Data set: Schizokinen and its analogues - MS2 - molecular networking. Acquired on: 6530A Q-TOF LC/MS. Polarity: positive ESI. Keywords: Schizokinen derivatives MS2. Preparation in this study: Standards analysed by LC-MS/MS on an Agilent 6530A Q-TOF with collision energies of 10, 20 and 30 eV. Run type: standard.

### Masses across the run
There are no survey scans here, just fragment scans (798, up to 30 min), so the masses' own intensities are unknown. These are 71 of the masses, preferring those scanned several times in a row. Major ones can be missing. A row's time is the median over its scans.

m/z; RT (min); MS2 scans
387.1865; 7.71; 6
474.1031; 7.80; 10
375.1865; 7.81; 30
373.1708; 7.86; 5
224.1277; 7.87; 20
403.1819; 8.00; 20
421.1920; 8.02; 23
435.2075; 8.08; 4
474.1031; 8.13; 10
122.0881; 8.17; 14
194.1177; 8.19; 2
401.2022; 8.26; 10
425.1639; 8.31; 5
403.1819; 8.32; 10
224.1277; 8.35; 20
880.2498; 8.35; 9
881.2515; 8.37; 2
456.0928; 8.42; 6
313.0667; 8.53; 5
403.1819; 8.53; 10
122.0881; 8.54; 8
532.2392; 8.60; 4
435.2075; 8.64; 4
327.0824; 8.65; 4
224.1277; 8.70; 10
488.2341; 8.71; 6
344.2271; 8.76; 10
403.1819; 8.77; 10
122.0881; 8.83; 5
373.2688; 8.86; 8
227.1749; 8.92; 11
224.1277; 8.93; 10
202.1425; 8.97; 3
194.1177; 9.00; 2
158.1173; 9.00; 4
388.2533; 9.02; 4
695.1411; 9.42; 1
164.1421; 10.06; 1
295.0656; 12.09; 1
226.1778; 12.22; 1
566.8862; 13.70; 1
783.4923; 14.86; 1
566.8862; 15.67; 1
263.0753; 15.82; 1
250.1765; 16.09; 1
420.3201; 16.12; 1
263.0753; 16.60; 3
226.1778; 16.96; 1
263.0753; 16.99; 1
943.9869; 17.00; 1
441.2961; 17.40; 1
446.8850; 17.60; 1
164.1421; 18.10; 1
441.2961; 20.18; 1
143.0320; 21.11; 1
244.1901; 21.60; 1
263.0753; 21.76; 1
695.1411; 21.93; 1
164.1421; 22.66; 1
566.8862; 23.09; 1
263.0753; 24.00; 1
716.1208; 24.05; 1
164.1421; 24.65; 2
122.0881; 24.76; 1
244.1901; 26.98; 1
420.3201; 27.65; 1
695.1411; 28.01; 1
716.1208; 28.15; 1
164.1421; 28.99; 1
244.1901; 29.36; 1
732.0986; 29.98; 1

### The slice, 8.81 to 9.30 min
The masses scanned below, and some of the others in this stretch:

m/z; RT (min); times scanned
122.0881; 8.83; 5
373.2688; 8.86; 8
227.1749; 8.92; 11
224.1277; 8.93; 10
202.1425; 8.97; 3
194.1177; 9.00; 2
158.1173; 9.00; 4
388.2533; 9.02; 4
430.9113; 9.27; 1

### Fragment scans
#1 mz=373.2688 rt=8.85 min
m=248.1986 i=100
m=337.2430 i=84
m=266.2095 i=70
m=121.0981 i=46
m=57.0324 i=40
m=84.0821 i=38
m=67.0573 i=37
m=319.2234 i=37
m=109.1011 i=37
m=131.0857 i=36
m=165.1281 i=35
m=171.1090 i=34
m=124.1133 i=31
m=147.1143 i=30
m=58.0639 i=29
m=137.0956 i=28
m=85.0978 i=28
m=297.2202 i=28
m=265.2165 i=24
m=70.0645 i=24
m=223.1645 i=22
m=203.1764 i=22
Best ion formula, uncertain: C19H37N2O5+. A better scan would help confirm this.

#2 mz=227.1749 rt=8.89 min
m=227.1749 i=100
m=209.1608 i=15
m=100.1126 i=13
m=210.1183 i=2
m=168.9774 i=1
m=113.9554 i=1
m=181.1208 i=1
Best ion formula, uncertain: C12H23N2O2+.

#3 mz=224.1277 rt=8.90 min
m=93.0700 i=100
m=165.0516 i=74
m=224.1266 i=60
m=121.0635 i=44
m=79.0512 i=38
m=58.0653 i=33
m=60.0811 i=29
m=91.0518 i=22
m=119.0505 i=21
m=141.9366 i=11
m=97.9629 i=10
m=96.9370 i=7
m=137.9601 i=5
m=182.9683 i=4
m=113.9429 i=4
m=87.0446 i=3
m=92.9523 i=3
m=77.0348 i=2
Composition C12H18NO3+; not identified further. A better scan would help confirm this.
Assigned peaks: 224.1266 = precursor | 121.0635 = C8H9O+ | 93.0700 = C7H9+ | 60.0811 = C3H10N+ | 58.0653 = C3H8N+

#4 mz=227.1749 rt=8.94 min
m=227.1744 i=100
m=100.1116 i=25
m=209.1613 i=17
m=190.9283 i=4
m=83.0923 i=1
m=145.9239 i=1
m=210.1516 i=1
Composition C12H23N2O2+; not identified further. A better scan would help confirm this.
Assigned peaks: 227.1744 = precursor | 100.1116 = C6H14N+
Chance of each structure for C12H22N2O2 [M+H]+: 1,8-diazacyclotetradecane-2,7-dione, O=C1CCCCC(=O)NCCCCCCN1: 0.42 | other: 0.58

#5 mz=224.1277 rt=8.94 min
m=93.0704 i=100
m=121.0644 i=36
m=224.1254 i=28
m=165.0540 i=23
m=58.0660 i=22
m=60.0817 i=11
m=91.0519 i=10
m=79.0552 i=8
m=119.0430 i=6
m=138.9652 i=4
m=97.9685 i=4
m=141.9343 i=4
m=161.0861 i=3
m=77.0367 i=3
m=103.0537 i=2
Best ion formula, uncertain: C12H18NO3+. The call may need more than this one scan.
Assigned peaks: 224.1254 = precursor | 165.0540 = C9H9O3+ (C3H9N lost) | 121.0644 = C8H9O+ | 93.0704 = C7H9+
Chance of each structure for C12H18NO3 [M]+: tyrosine betaine, C[N+](C)(C)C(Cc1ccc(O)cc1)C(=O)O: 0.07 | C[N+](C)(C)CC(OC(=O)O)c1ccccc1 (in silico): 0.03 | other: 0.90

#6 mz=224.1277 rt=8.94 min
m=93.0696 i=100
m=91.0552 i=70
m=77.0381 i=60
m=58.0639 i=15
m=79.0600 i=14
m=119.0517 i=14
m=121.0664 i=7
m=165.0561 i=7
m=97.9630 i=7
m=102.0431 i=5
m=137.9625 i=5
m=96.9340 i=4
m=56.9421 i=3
Composition C12H18NO3+; not identified further. A better scan would help confirm this.
Assigned peaks: 93.0696 = C7H9+ | 77.0381 = C6H5+ | 58.0639 = C3H8N+
Chance of each structure for C12H18NO3 [M]+: tyrosine betaine, C[N+](C)(C)C(Cc1ccc(O)cc1)C(=O)O: 0.09 | C[N+](C)(C)CC(OC(=O)O)c1ccccc1 (in silico): 0.04 | other: 0.87

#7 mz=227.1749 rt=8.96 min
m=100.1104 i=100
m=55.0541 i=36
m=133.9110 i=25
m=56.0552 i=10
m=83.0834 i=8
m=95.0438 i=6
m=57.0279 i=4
Composition C12H23N2O2+; not identified further. A better scan would help confirm this. Some main peaks are unassigned, so the spectrum may be mixed.

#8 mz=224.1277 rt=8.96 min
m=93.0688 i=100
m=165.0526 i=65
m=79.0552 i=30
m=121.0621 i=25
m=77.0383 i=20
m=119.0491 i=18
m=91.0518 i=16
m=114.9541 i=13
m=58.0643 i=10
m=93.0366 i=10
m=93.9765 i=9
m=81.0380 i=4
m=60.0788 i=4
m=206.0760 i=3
Best ion formula, uncertain: C12H18NO3+. The call may need more than this one scan.

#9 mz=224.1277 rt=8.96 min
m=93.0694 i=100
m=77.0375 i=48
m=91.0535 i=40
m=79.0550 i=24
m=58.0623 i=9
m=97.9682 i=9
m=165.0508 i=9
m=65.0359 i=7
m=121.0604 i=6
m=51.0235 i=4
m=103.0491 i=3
Composition C12H18NO3+; not identified further. A better scan would help confirm this.
Assigned peaks: 93.0694 = C7H9+ | 91.0535 = C7H7+ | 77.0375 = C6H5+
Chance of each structure for C12H18NO3 [M]+: tyrosine betaine, C[N+](C)(C)C(Cc1ccc(O)cc1)C(=O)O: 0.09 | C[N+](C)(C)CC(OC(=O)O)c1ccccc1 (in silico): 0.04 | other: 0.87

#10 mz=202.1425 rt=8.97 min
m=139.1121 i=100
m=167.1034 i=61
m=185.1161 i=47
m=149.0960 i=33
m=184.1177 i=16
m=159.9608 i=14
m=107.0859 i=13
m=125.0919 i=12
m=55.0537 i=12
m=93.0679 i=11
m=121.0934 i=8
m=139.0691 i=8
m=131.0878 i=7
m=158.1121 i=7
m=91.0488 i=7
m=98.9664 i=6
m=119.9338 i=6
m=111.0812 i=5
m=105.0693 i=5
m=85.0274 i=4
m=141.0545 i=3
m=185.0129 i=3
Best ion formula, uncertain: C10H20NO3+.

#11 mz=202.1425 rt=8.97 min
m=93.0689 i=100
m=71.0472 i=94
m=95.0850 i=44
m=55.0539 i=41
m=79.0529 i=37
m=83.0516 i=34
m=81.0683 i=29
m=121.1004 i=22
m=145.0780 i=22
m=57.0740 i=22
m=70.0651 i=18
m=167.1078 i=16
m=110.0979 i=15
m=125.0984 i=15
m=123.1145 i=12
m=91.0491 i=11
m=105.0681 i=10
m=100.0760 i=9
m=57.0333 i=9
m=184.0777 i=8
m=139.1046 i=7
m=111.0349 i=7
Best ion formula, uncertain: C10H20NO3+.

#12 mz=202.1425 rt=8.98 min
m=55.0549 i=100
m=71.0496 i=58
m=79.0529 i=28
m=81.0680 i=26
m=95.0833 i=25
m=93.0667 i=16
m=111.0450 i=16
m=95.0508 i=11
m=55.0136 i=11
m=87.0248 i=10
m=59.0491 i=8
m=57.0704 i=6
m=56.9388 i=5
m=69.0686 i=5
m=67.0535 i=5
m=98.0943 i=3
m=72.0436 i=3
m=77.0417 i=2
Best ion formula, uncertain: C10H20NO3+. A better scan would help confirm this.
Assigned peaks: 79.0529 = C6H7+ | 71.0496 = C4H7O+ | 69.0686 = C5H9+ | 67.0535 = C5H7+ | 59.0491 = C3H7O+ | 57.0704 = C4H9+ | 55.0549 = C4H7+

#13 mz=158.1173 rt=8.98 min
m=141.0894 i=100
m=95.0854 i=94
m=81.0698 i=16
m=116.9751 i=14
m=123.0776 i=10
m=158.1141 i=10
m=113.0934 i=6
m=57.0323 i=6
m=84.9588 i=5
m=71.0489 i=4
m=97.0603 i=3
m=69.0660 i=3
Composition C8H16NO2+; not identified further. A better scan would help confirm this.
Assigned peaks: 141.0894 = C8H13O2+ (NH3 lost) | 95.0854 = C7H11+ (CH5NO2 lost) | 81.0698 = C6H9+ (C2H7NO2 lost) | 57.0323 = C3H5O+

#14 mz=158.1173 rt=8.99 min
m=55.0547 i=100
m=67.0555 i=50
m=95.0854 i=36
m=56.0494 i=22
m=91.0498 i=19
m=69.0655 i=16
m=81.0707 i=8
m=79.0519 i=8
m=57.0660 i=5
Tentatively tranexamic acid, NCC1CCC(C(=O)O)CC1 (C8H15NO2, [M+H]+).
Assigned peaks: 95.0854 = C7H11+ (CH5NO2 lost) | 56.0494 = C3H6N+ | 55.0547 = C4H7+
Chance of each structure for C8H15NO2 [M+H]+: tranexamic acid, NCC1CCC(C(=O)O)CC1: 0.60 | other: 0.40

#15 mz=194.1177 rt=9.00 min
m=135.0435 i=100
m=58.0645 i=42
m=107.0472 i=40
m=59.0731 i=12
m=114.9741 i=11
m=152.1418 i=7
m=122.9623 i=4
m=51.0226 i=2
Tentatively (4-carboxyphenyl)methyl-trimethylazanium, C[N+](C)(C)Cc1ccc(C(=O)O)cc1 (C11H16NO2, [M]+).
Assigned peaks: 135.0435 = C8H7O2+ (C3H9N lost) | 58.0645 = C3H8N+
Chance of each structure for C11H16NO2 [M]+: (4-carboxyphenyl)methyl-trimethylazanium, C[N+](C)(C)Cc1ccc(C(=O)O)cc1: 0.56 | (3-carboxyphenyl)methyl-trimethylazanium, C[N+](C)(C)Cc1cccc(C(=O)O)c1: 0.06 | other: 0.38

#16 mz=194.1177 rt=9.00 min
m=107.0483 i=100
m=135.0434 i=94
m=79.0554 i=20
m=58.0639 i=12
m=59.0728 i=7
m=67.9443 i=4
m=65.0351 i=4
Composition C11H16NO2+; not identified further.
Assigned peaks: 135.0434 = C8H7O2+ (C3H9N lost) | 107.0483 = C7H7O+ (C4H9NO lost) | 58.0639 = C3H8N+
Chance of each structure for C11H16NO2 [M]+: (4-carboxyphenyl)methyl-trimethylazanium, C[N+](C)(C)Cc1ccc(C(=O)O)cc1: 0.13 | C[N+](C)(C)CC(=O)c1ccc(O)cc1 (in silico): 0.05 | other: 0.82

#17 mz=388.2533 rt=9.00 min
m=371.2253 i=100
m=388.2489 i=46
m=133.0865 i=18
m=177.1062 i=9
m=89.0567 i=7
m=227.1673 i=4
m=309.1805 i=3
[M+NH4]+ of C16H34O9; a weak lead is Octaethylene glycol, OCCOCCOCCOCCOCCOCCOCCOCCO or something close to it. The call may need more than this one scan.
Assigned peaks: 388.2489 = precursor | 371.2253 = C16H35O9+ (NH3 lost)
Chance of each structure for C16H34O9 [M+NH4]+: Octaethylene glycol, OCCOCCOCCOCCOCCOCCOCCOCCO: 0.34 | other: 0.66

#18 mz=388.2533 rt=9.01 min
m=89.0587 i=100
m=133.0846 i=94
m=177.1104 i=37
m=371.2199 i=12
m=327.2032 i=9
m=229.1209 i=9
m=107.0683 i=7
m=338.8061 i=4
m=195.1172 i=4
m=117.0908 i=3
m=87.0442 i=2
Likely Octaethylene glycol, OCCOCCOCCOCCOCCOCCOCCOCCO (C16H34O9, [M+NH4]+).
Assigned peaks: 177.1104 = C8H17O4+ | 133.0846 = C6H13O3+ | 89.0587 = C4H9O2+
Chance of each structure for C16H34O9 [M+NH4]+: Octaethylene glycol, OCCOCCOCCOCCOCCOCCOCCOCCO: 0.88 | other: 0.12

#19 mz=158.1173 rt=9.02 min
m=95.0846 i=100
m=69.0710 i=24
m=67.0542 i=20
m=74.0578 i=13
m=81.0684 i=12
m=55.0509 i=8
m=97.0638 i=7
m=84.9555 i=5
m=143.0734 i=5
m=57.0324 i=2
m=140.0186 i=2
Composition C8H16NO2+; not identified further. A better scan would help confirm this.
Assigned peaks: 97.0638 = C6H9O+ (C2H7NO lost) | 95.0846 = C7H11+ (CH5NO2 lost) | 67.0542 = C5H7+ (C3H9NO2 lost)

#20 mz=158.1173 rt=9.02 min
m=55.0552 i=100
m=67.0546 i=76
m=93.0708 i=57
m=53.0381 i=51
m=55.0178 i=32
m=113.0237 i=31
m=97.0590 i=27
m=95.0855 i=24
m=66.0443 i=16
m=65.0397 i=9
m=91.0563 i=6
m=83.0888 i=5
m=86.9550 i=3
Composition C8H16NO2+; not identified further.

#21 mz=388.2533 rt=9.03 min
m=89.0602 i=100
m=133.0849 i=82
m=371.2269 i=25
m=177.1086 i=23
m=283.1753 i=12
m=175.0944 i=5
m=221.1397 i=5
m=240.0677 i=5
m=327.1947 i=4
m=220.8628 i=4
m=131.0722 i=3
Best ion formula, uncertain: C16H38NO9+. The call may need more than this one scan.
Assigned peaks: 371.2269 = C16H35O9+ (NH3 lost) | 283.1753 = C15H25NO4+• | 133.0849 = C6H13O3+ | 89.0602 = C4H9O2+
Chance of each structure for C16H34O9 [M+NH4]+: Octaethylene glycol, OCCOCCOCCOCCOCCOCCOCCOCCO: 0.29 | other: 0.71

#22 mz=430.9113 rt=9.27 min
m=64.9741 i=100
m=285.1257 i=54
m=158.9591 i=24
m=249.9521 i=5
Reads as salt cluster ion.

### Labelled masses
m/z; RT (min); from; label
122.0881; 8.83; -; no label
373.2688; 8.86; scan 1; tentatively C19H37N2O5+
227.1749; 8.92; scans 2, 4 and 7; tentatively C12H23N2O2+
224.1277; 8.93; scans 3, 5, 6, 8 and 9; probably C12H18NO3+
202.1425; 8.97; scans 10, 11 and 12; tentatively C10H20NO3+
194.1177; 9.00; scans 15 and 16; tentatively (4-carboxyphenyl)methyl-trimethylazanium, C11H16NO2 [M]+, usually a lab contaminant
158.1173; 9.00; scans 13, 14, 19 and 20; tentatively tranexamic acid, C8H15NO2 [M+H]+
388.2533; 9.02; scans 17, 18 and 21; likely Octaethylene glycol, C16H34O9 [M+NH4]+, usually a lab contaminant
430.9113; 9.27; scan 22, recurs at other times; probably a salt cluster ion (perhaps background, or a peak's tail)